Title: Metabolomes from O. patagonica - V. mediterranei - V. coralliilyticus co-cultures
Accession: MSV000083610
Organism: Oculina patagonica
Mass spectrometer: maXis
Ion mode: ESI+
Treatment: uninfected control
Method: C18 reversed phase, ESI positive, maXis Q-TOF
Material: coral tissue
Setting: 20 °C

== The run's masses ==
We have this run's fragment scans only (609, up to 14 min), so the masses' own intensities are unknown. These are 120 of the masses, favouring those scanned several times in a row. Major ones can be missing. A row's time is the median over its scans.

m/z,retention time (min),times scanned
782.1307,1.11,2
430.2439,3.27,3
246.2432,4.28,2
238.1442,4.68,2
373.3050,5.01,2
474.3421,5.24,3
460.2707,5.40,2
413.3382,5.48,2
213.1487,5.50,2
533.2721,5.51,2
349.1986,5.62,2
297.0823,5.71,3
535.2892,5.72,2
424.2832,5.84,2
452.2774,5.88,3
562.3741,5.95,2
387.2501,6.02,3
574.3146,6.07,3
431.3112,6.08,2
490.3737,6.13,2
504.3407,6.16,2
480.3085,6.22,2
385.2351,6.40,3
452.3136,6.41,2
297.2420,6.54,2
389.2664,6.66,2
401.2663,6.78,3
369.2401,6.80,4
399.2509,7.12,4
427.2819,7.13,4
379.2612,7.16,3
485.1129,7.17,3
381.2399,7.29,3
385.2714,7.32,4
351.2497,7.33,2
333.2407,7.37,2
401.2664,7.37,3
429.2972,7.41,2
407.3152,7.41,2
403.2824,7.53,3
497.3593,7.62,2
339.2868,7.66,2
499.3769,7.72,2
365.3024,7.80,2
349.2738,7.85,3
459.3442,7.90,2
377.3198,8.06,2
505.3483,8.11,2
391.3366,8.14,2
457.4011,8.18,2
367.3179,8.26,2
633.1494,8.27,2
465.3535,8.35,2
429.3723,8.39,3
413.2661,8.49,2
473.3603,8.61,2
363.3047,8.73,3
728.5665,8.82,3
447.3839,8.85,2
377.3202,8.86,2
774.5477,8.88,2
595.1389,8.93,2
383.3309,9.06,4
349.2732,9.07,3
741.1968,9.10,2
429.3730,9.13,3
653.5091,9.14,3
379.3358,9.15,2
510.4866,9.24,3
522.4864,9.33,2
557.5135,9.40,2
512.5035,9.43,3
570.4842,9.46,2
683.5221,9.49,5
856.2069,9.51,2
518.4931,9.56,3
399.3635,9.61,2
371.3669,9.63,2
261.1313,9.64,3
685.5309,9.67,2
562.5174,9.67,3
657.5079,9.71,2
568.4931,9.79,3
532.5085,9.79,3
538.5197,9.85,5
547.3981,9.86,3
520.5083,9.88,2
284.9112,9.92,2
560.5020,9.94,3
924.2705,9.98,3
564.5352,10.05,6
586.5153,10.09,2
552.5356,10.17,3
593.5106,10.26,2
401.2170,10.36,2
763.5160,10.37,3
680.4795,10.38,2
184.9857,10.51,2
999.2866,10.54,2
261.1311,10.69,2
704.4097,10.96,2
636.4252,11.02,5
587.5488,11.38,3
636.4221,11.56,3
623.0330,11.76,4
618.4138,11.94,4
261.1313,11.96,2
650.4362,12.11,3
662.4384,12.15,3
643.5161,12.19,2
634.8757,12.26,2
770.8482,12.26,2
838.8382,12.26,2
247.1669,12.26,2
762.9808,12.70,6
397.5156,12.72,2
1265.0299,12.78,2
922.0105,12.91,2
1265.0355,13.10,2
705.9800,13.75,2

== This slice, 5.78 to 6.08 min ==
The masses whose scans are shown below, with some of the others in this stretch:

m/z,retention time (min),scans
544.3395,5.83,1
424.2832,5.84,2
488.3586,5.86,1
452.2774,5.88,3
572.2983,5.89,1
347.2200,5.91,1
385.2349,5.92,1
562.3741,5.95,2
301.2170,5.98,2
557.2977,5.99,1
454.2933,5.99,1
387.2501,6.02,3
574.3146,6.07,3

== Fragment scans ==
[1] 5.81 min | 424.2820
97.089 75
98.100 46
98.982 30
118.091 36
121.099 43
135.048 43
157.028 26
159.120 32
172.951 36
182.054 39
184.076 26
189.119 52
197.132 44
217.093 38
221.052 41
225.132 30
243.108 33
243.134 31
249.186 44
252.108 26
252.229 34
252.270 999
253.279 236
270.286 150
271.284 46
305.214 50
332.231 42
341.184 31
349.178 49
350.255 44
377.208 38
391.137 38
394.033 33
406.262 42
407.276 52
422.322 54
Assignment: Best ion formula, uncertain: C20H43NO6P+. Confidence 0.81.
Fragment ions:
- m/z 305.214 C19H29O3+
- m/z 252.270 C17H34N+

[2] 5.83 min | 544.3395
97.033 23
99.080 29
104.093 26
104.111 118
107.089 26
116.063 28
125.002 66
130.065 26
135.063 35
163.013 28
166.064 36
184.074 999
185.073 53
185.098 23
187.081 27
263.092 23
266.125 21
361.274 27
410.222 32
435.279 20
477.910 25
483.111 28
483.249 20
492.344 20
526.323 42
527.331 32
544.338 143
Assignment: Probably LPC 20:4, C28H50NO7P, as [M+H]+. Confidence 0.86.
Fragment ions:
- m/z 544.338 C28H51NO7P+ precursor
- m/z 184.074 C5H15NO4P+

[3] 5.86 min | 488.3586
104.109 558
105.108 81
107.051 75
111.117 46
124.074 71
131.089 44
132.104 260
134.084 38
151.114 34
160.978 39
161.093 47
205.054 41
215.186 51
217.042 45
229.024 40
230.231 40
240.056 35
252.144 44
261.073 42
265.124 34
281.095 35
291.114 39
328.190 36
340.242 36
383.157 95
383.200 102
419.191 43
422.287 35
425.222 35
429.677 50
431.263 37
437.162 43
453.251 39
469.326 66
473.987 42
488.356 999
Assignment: Best ion formula, uncertain: C26H50NO7+. A better scan would help confirm this.

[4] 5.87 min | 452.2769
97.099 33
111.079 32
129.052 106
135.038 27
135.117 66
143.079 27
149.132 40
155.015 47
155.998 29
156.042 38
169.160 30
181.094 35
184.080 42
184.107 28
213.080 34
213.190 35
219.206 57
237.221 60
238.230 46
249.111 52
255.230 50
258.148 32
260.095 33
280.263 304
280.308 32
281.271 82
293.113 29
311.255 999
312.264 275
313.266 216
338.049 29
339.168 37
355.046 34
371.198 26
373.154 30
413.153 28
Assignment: lysophosphatidylethanolamine; LPE 16:1; C21H42NO7P; [M+H]+.
Fragment ions:
- m/z 280.263 C18H34NO+
- m/z 237.221 C16H29O+
- m/z 149.132 C11H17+
- m/z 135.117 C10H15+

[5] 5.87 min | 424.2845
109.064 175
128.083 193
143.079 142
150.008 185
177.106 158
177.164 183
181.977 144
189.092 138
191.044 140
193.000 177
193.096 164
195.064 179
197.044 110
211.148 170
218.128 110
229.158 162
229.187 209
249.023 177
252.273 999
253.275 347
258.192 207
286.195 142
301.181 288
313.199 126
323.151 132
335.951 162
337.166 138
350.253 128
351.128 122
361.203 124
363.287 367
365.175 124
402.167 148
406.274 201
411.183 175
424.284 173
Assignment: Best ion formula, uncertain: C20H43NO6P+. A better scan would help confirm this.

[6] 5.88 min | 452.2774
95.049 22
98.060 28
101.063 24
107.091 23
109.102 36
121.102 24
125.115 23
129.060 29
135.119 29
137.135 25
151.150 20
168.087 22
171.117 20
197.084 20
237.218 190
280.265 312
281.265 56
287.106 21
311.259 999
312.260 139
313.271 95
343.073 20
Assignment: Fragments are those of a lysophosphatidylethanolamine. Mass fits LPE 16:1, C21H42NO7P, as [M+H]+. Double-bond position and branching are not determined.
Fragment ions:
- m/z 311.259 C19H35O3+
- m/z 280.265 C18H34NO+

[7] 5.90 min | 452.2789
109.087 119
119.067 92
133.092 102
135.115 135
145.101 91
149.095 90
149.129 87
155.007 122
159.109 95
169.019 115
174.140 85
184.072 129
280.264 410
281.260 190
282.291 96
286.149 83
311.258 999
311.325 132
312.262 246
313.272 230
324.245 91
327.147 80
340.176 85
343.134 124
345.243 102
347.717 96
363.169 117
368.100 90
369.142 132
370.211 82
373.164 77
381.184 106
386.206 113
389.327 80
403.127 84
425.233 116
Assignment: Best ion formula, uncertain: C21H43NO7P+. Confidence 0.74. Class: Glycerophospholipids.
Fragment ions:
- m/z 386.206 C19H33NO5P+
- m/z 313.272 C19H37O3+
- m/z 311.258 C19H35O3+
- m/z 280.264 C18H34NO+
- m/z 149.095 C10H13O+
- m/z 145.101 C11H13+

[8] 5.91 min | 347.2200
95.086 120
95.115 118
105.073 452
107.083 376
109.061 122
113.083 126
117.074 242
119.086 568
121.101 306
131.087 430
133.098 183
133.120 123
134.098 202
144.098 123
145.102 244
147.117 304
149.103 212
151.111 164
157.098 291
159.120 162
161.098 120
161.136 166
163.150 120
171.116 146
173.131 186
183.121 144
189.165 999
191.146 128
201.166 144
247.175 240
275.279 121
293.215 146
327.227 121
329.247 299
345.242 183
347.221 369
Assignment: Ion C21H31O4+, likely [M+H]+ of C21H30O4; structure open. Some main peaks are unassigned, so the spectrum may be mixed.

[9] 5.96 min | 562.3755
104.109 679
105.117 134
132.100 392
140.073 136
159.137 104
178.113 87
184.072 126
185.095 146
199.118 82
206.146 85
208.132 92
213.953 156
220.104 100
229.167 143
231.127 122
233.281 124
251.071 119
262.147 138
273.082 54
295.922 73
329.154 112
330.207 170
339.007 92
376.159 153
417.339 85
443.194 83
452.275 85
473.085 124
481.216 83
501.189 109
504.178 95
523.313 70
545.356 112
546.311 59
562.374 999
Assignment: Best ion formula, uncertain: C32H52NO7+. A better scan would help confirm this.

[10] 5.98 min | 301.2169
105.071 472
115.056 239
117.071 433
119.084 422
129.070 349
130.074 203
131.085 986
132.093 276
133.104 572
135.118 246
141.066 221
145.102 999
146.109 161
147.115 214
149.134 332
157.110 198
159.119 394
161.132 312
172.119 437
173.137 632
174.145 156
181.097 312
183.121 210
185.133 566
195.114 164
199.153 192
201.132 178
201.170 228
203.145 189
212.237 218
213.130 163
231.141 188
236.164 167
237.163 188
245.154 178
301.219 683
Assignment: The ion is C20H29O2+.

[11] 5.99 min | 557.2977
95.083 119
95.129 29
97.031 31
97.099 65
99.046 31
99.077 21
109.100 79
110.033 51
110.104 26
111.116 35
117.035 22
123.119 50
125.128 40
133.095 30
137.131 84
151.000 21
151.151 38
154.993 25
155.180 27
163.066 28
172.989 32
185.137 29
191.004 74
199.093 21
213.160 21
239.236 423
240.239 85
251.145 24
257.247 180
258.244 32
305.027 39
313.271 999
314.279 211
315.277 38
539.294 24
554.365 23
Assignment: Best ion formula, uncertain: C25H49O11S+. A better scan would help confirm this.

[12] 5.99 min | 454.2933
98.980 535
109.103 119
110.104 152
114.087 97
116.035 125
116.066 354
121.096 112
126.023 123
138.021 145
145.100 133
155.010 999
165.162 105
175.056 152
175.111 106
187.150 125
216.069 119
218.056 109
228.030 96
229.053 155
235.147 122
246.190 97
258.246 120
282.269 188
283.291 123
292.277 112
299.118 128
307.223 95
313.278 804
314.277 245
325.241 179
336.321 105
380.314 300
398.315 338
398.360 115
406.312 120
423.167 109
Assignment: Ion C21H45NO7P+, likely [M+H]+ of C21H44NO7P; structure open.

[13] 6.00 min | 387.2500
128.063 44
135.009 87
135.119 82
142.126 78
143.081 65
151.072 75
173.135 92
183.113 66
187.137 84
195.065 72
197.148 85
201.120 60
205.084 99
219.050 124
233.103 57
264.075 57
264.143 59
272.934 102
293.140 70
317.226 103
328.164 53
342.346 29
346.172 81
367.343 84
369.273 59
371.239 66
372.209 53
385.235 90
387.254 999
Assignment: Best ion formula, uncertain: C22H36NaO4+.

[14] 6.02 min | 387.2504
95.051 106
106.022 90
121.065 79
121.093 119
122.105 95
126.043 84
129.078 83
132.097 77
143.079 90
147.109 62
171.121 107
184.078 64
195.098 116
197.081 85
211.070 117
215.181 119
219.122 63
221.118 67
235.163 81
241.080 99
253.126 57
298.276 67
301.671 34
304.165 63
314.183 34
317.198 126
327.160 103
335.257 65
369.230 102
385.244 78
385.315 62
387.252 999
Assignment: Best ion formula, uncertain: C22H36NaO4+.

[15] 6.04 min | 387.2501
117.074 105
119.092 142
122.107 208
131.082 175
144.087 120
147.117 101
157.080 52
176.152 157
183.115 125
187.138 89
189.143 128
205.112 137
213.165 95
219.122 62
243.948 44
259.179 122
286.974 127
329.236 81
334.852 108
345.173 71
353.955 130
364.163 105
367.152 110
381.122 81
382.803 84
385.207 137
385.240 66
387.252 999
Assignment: Best ion formula, uncertain: C22H36NaO4+. A better scan would help confirm this.

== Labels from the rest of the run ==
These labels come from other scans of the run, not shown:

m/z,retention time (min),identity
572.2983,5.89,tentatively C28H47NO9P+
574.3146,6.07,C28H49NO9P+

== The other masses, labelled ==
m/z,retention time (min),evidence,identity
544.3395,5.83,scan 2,"likely LPC 20:4, C28H50NO7P [M+H]+"
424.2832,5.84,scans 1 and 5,tentatively C20H43NO6P+
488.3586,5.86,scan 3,tentatively C26H50NO7+
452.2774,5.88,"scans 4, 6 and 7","LPE 16:1, C21H42NO7P [M+H]+"
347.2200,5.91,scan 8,probably C21H30O4 [M+H]+ (the spectrum may be mixed)
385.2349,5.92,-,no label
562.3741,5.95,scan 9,tentatively C32H52NO7+
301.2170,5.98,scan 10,probably C20H29O2+
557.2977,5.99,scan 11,tentatively C25H49O11S+
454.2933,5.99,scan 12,probably C21H44NO7P [M+H]+
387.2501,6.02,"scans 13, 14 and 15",tentatively C22H36NaO4+